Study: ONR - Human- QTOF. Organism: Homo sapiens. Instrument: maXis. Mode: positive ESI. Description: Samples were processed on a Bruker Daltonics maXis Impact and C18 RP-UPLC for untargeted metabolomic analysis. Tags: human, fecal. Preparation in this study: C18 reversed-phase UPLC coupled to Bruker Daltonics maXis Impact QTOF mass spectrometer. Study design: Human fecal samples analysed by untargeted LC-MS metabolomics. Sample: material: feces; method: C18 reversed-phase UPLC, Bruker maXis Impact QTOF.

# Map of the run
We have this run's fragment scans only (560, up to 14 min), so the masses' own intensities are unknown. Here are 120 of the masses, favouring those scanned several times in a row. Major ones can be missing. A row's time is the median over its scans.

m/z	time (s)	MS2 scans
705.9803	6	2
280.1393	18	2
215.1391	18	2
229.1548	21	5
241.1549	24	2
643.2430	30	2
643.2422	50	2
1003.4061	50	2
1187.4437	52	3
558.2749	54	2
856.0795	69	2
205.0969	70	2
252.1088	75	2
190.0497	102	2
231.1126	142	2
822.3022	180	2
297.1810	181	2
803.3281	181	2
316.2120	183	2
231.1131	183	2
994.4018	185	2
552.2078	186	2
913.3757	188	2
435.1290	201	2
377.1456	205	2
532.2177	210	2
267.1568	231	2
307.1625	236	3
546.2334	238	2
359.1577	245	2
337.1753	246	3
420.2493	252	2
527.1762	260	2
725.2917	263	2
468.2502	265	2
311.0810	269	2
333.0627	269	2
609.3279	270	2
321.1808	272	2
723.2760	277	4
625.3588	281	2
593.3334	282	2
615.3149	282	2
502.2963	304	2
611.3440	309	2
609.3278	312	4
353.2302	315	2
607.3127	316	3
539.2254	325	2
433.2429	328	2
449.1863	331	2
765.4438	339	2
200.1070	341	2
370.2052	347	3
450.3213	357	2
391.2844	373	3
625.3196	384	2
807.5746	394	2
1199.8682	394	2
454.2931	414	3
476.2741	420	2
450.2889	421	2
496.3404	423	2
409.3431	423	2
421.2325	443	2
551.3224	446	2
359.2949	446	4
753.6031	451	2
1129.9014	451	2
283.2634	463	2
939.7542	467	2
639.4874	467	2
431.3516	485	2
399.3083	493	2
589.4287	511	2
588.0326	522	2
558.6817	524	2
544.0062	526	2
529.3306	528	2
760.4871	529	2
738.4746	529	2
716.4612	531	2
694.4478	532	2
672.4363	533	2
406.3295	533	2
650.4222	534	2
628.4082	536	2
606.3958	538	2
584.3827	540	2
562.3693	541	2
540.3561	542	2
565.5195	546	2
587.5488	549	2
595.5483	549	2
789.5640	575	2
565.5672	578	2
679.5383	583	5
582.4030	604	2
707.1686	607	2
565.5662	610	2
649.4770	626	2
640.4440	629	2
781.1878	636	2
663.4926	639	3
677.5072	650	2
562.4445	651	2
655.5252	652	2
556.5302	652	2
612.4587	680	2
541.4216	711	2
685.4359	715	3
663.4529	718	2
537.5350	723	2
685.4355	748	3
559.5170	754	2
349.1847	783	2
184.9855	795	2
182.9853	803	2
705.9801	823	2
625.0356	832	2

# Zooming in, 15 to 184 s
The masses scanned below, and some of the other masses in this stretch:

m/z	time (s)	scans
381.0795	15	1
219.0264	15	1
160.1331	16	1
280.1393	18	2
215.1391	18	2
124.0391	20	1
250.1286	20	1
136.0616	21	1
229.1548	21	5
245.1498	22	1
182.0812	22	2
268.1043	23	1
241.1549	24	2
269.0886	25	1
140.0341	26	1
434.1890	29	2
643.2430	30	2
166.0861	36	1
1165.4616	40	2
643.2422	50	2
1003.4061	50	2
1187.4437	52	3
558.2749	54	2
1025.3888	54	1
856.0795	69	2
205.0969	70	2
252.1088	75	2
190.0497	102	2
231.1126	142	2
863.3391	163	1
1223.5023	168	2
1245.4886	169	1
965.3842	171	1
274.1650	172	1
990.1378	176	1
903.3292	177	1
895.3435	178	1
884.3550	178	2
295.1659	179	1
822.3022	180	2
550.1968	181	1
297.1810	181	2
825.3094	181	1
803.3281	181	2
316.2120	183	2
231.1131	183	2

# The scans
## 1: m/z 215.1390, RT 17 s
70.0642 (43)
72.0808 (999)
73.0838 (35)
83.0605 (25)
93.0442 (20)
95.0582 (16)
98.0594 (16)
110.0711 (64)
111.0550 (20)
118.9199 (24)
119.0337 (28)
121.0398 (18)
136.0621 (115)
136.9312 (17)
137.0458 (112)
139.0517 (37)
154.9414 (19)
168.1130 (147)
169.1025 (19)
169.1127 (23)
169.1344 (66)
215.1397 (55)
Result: Ion formula probably C10H19N2O3+. The call may need more than this one scan.
Peak assignments:
  70.0642 = C4H8N+
  72.0808 = C4H10N+
  136.0621 = C7H8N2O+•
  215.1397 = precursor

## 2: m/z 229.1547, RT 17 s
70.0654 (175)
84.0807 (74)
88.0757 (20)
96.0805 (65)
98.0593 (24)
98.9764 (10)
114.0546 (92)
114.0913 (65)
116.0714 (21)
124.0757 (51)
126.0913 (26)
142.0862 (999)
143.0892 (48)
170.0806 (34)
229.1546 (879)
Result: [M]+ of C11H21N2O3; best candidate, uncertain: Tmap, CC(C(=O)N1CCCC1C(=O)[O-])[N+](C)(C)C.
Peak assignments:
  70.0654 = C4H8N+
  84.0807 = C5H10N+
  96.0805 = C6H10N+
  114.0546 = C5H8NO2+
  114.0913 = C6H12NO+
  124.0757 = C7H10NO+
  142.0862 = C7H12NO2+ (loss of C4H9NO)
  229.1546 = precursor
Structure candidates, most likely first:
  68% Tmap, CC(C(=O)N1CCCC1C(=O)[O-])[N+](C)(C)C as [M]+
  3% C[N+](C)(C)CCC(=O)N1CCCC1C(=O)O as [M]+ (in silico)
  29% not listed

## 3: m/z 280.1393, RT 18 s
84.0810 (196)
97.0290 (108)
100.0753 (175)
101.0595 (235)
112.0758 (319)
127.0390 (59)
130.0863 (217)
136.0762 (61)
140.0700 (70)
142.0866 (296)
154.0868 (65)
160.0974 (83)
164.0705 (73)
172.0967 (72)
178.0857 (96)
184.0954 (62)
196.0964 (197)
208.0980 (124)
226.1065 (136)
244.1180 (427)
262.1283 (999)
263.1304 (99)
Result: Level 3: related to the [M+H]+ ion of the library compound, CC(CO)NC(C=O)C(O)C(O)C(O)CO, with +C2H2O (+42.0106 Da). 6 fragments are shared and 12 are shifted. Likely C11H21NO7, observed as [M+H]+. The formula is firmer than the structure.
Peak assignments:
  84.0810 = C5H10N+
  97.0290 = C5H5O2+
  100.0753 = C5H10NO+
  112.0758 = C6H10NO+
  127.0390 = C6H7O3+
  130.0863 = C6H12NO2+
  140.0700 = C7H10NO2+
  142.0866 = C7H12NO2+
  154.0868 = C8H12NO2+
  160.0974 = C7H14NO3+
  172.0967 = C8H14NO3+
  196.0964 = C10H14NO3+
  226.1065 = C11H16NO4+ (loss of 3 H2O)
  244.1180 = C11H18NO5+ (loss of 2 H2O)
  262.1283 = C11H20NO6+ (loss of H2O)

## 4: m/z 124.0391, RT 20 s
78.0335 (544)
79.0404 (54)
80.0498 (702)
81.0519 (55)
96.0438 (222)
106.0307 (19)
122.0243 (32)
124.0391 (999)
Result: [M+H]+, C6H5NO2, O=C(O)c1cccnc1, nicotinic acid [level 2].
Peak assignments:
  78.0335 = C5H4N+ (loss of CH2O2)
  80.0498 = C5H6N+ (loss of CO2)
  96.0438 = C5H6NO+ (loss of CO)
  124.0391 = precursor

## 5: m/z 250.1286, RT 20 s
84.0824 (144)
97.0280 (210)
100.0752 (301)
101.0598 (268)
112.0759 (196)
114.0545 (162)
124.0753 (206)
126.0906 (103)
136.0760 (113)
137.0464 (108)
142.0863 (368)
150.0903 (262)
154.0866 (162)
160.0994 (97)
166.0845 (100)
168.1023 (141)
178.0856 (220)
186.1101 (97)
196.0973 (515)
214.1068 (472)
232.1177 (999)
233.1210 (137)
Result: C10H20NO6+; most likely C10H19NO6 as [M+H]+. No structure assigned.
Peak assignments:
  97.0280 = C5H5O2+
  100.0752 = C5H10NO+
  101.0598 = C5H9O2+
  112.0759 = C6H10NO+
  114.0545 = C5H8NO2+
  124.0753 = C7H10NO+
  126.0906 = C7H12NO+
  136.0760 = C8H10NO+
  137.0464 = C7H7NO2+•
  142.0863 = C7H12NO2+
  150.0903 = C9H12NO+
  154.0866 = C8H12NO2+
  168.1023 = C9H14NO2+
  178.0856 = C10H12NO2+
  196.0973 = C10H14NO3+ (loss of 3 H2O)
  214.1068 = C10H16NO4+ (loss of 2 H2O)
  232.1177 = C10H18NO5+ (loss of H2O)
Structure candidates for C10H19NO6 [M+H]+, most likely first:
  15% O=C(O)CCCCNCC1(O)OCC(O)C1O
  8% O=C(O)CCCCNCC(=O)C(O)C(O)CO (in silico)
  77% not listed

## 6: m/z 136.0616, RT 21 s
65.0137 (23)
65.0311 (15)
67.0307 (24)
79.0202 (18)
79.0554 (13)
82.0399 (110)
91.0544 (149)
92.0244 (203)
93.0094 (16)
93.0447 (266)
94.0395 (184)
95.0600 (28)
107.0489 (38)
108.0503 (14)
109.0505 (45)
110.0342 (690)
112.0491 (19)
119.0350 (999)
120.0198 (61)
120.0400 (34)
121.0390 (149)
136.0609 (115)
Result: Ion formula probably C5H6N5+. The call may need more than this one scan.
Peak assignments:
  82.0399 = C3H4N3+ (loss of C2H2N2)
  92.0244 = C4H2N3+ (loss of CH4N2)
  94.0395 = C4H4N3+ (loss of CH2N2)
  109.0505 = C4H5N4+ (loss of HCN)
  119.0350 = C5H3N4+ (loss of NH3)
  136.0609 = precursor

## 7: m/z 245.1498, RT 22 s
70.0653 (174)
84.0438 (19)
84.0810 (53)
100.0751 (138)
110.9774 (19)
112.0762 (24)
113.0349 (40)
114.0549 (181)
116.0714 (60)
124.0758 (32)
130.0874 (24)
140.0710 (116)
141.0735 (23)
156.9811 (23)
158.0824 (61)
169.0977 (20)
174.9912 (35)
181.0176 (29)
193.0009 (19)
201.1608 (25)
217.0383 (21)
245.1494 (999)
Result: C11H21N2O4+; most likely C11H21N2O4 as [M]+. No structure assigned. Class: Carboxylic acids and derivatives.
Peak assignments:
  70.0653 = C4H8N+
  84.0438 = C4H6NO+
  84.0810 = C5H10N+
  100.0751 = C5H10NO+
  112.0762 = C6H10NO+
  113.0349 = C4H5N2O2+
  114.0549 = C5H8NO2+
  116.0714 = C5H10NO2+
  124.0758 = C7H10NO+
  140.0710 = C7H10NO2+
  169.0977 = C8H13N2O2+ (loss of C3H8O2)
  245.1494 = precursor
Structure candidates for C11H21N2O4 [M]+, most likely first:
  18% C[N+](C)(C)C(CO)C(=O)N1CCCC1C(=O)O (in silico)
  82% not listed

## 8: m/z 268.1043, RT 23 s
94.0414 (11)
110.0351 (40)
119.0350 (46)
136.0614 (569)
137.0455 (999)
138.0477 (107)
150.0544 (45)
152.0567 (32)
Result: [M+H]+ of C10H13N5O4; best candidate, uncertain: Adenosine, Nc1ncnc2c1ncn2C1OC(CO)C(O)C1O. Class: Purine nucleosides.
Peak assignments:
  110.0351 = C4H4N3O+
  119.0350 = C5H3N4+
  136.0614 = C5H6N5+
  137.0455 = C5H5N4O+
  150.0544 = C8H8NO2+
Structure candidates for C10H13N5O4 [M+H]+, most likely first:
  65% Adenosine, Nc1ncnc2c1ncn2C1OC(CO)C(O)C1O
  3% 2'-Deoxyguanosine, N=c1nc(O)c2ncn(C3CC(O)C(CO)O3)c2[nH]1
  32% not listed

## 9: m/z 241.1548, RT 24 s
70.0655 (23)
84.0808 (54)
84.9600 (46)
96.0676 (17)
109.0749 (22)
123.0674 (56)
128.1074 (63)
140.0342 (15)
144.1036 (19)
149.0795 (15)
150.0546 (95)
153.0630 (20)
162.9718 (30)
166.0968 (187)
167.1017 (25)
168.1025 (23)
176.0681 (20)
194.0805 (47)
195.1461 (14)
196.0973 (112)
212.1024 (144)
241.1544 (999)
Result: Ion formula probably C12H21N2O3+. The call may need more than this one scan.

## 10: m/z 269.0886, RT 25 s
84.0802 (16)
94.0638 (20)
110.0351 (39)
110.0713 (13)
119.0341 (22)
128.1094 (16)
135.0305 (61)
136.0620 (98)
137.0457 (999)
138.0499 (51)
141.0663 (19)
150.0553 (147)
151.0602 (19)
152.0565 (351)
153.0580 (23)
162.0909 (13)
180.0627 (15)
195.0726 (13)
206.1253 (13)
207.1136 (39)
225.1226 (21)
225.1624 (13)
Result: [M+H]+ of C10H12N4O5, probably Inosine, O=c1nc[nH]c2c1ncn2C1OC(CO)C(O)C1O.
Peak assignments:
  135.0305 = C5H3N4O+ (*n1cnc2c(=O)nc[nH]c21)
  137.0457 = C5H5N4O+ (*n1cnc2c(=O)nc[nH]c21)
  150.0553 = C8H8NO2+
Structure candidates for C10H12N4O5 [M+H]+, most likely first:
  77% Inosine, O=c1nc[nH]c2c1ncn2C1OC(CO)C(O)C1O
  4% Allopurinol riboside, OCC1OC(n2ncc3c(O)ncnc32)C(O)C1O
  19% not listed

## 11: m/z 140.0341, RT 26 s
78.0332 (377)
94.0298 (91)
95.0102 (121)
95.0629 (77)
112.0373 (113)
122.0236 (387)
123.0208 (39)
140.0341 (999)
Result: C6H6NO3+; most likely C6H5NO3 as [M+H]+. No structure assigned. The call may need more than this one scan.
Peak assignments:
  78.0332 = C5H4N+ (loss of CH2O3)
  122.0236 = C6H4NO2+ (loss of H2O)
  140.0341 = precursor
Structure candidates for C6H5NO3 [M+H]+, most likely first:
  40% 6-hydroxynicotinate, O=C(O)c1ccc(=O)[nH]c1
  60% not listed

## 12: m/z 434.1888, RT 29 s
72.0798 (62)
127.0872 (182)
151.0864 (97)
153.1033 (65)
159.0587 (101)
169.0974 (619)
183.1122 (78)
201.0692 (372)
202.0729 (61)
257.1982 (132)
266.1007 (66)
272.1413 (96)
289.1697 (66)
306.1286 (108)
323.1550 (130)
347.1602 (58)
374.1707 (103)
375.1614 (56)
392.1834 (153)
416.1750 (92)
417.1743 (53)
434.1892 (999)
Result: C17H32N5O4S2+; most likely C17H31N5O4S2 as [M+H]+. No structure assigned. This scan alone may not settle the call.
Peak assignments:
  72.0798 = C4H10N+
  127.0872 = C6H11N2O+
  151.0864 = C8H11N2O+
  159.0587 = C6H11N2OS+
  169.0974 = C8H13N2O2+
  183.1122 = C9H15N2O2+
  289.1697 = C12H25N4O2S+
  434.1892 = precursor

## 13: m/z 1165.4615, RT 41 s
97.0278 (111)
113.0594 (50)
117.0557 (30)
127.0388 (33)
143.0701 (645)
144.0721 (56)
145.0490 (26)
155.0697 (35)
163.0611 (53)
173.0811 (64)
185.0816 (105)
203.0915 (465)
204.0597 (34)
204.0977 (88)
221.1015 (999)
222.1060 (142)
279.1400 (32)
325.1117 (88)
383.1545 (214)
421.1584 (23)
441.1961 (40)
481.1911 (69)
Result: By mass alone: 173.0811 C8H13O4+, 143.0701 C7H11O3+.

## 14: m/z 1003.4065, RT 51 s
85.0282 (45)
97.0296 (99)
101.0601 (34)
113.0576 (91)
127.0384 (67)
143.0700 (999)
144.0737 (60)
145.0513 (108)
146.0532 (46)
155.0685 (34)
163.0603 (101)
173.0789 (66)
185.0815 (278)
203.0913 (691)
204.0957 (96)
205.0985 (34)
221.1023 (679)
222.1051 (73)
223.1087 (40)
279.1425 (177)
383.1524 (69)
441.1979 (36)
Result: By mass alone: 163.0603 C6H11O5+, 143.0700 C7H11O3+, 127.0384 C6H7O3+.

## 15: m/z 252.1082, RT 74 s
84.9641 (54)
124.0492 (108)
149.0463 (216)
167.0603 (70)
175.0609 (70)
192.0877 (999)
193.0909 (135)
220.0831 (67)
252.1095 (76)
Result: C10H14N5O3+; most likely C10H13N5O3 as [M+H]+. No structure assigned.
Peak assignments:
  149.0463 = C6H5N4O+
  175.0609 = C8H7N4O+ (loss of C2H7NO2)
  192.0877 = C8H10N5O+ (loss of C2H4O2)
  220.0831 = C9H10N5O2+ (loss of CH4O)
  252.1095 = precursor
Structure candidates for C10H13N5O3 [M+H]+, most likely first:
  17% COC(=O)C(C)Nc1nc2c(cnn2C)c(=O)[nH]1 (in silico)
  83% not listed

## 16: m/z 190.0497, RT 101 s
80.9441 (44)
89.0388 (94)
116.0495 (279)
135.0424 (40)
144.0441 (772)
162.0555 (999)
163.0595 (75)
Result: [M+H]+ of C10H7NO3, probably Kynurenic acid, O=C(O)c1cc(=O)c2ccccc2[nH]1.
Peak assignments:
  89.0388 = C7H5+
  116.0495 = C8H6N+ (loss of C2H2O3)
  144.0441 = C9H6NO+ (loss of CH2O2)
  162.0555 = C9H8NO2+ (loss of CO)
Structure candidates for C10H7NO3 [M+H]+, most likely first:
  78% Kynurenic acid, O=C(O)c1cc(=O)c2ccccc2[nH]1
  5% 8-hydroxy-2-quinolinecarboxylic acid, O=C(O)c1ccc2cccc(O)c2n1
  17% not listed

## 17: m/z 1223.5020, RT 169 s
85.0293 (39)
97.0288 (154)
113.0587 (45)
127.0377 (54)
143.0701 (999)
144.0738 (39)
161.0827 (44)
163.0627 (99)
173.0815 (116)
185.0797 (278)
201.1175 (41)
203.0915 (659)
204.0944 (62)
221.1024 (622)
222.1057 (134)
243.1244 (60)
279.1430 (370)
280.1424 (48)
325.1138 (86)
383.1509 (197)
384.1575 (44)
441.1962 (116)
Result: By mass alone: 143.0701 C7H11O3+, 97.0288 C5H5O2+.

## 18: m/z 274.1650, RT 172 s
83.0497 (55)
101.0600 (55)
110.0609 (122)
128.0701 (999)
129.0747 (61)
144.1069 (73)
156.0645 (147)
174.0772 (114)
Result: Ranked ion formulas (unconfirmed): C13H24NO5+ 0.55. The first would be C13H23NO5 as [M+H]+. Under C13H24NO5+: fragment formulas: 156.0645 C7H10NO3+, 128.0701 C6H10NO2+, 110.0609 C6H8NO+, 101.0600 C5H9O2+, 83.0497 C5H7O+.

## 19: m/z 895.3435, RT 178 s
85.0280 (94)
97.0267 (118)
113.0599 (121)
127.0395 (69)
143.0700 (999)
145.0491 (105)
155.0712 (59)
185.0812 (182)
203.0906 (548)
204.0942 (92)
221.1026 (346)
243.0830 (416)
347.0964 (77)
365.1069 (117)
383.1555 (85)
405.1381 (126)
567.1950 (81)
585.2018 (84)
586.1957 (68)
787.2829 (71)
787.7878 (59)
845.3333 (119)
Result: By mass alone: 143.0700 C7H11O3+, 113.0599 C6H9O2+, 85.0280 C4H5O2+.

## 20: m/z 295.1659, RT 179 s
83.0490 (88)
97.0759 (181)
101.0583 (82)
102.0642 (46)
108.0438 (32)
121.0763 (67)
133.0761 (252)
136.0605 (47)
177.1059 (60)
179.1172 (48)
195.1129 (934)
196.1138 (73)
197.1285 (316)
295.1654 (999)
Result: By mass alone: 133.0761 C8H9N2+, 121.0763 C7H9N2+, 97.0759 C5H9N2+, 83.0490 C5H7O+. Ranked ion formulas (unconfirmed): C15H23N2O4+ 0.39.

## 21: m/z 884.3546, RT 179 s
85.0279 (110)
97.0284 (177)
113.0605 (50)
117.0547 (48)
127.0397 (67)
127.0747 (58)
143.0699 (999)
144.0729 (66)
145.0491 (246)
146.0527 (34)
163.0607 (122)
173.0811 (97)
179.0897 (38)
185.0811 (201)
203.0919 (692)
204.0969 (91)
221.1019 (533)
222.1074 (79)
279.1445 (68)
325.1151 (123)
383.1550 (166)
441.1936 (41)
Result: By mass alone: 143.0699 C7H11O3+, 97.0284 C5H5O2+, 85.0279 C4H5O2+.

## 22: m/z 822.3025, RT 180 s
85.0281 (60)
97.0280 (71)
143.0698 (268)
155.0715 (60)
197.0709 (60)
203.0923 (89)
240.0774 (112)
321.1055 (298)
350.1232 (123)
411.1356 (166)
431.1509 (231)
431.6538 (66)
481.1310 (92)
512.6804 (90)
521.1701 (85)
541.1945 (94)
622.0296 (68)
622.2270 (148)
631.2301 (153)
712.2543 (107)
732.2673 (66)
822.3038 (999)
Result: By mass alone: 143.0698 C7H11O3+, 97.0280 C5H5O2+, 85.0281 C4H5O2+.

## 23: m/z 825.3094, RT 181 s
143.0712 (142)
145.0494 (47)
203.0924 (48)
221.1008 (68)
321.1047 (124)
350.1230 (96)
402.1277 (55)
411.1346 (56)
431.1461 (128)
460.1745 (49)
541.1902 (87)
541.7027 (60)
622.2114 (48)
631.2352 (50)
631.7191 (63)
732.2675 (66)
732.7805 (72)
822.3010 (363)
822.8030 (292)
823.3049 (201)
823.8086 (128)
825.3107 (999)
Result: By mass alone: 145.0494 C6H9O4+.

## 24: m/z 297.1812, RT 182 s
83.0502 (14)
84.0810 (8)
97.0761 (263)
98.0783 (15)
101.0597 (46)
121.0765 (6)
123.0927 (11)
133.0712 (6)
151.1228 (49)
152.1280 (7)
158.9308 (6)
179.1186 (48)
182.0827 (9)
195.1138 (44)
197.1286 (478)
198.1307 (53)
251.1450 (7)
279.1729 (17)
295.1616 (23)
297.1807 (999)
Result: Ion formula probably C15H25N2O4+.
Peak assignments:
  97.0761 = C5H9N2+
  101.0597 = C5H9O2+
  151.1228 = C9H15N2+
  179.1186 = C10H15N2O+
  197.1286 = C10H17N2O2+
  297.1807 = precursor

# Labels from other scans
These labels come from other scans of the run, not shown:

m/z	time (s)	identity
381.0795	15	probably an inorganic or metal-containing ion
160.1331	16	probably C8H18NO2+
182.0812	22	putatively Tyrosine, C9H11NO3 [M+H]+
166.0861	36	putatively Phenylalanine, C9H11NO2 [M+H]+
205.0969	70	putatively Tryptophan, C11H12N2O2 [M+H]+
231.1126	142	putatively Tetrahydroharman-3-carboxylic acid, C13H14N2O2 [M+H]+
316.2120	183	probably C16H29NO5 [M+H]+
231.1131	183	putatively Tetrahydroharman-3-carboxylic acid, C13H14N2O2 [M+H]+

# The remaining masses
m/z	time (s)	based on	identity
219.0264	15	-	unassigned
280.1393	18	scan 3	probably C11H21NO7 [M+H]+
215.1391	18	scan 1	tentatively C10H19N2O3+
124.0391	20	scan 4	putatively nicotinic acid, C6H5NO2 [M+H]+
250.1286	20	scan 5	probably C10H19NO6 [M+H]+
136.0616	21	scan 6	tentatively C5H6N5+
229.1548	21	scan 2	tentatively Tmap, C11H21N2O3 [M]+
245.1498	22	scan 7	probably C11H21N2O4 [M]+
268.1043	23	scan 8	tentatively Adenosine, C10H13N5O4 [M+H]+
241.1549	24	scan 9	tentatively C12H21N2O3+
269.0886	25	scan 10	likely Inosine, C10H12N4O5 [M+H]+
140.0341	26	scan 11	probably C6H5NO3 [M+H]+
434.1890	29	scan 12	probably C17H31N5O4S2 [M+H]+
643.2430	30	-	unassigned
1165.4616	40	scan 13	unassigned
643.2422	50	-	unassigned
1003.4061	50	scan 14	unassigned
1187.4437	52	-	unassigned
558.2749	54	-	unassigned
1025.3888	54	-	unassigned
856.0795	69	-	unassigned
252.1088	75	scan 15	probably C10H13N5O3 [M+H]+
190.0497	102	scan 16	likely Kynurenic acid, C10H7NO3 [M+H]+
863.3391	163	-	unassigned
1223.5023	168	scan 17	unassigned
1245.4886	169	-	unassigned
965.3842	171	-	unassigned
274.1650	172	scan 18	unassigned
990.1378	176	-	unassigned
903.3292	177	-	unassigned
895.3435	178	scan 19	unassigned
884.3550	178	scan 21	unassigned
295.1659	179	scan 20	unassigned
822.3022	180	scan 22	unassigned
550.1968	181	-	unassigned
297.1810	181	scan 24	tentatively C15H25N2O4+
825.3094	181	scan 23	unassigned
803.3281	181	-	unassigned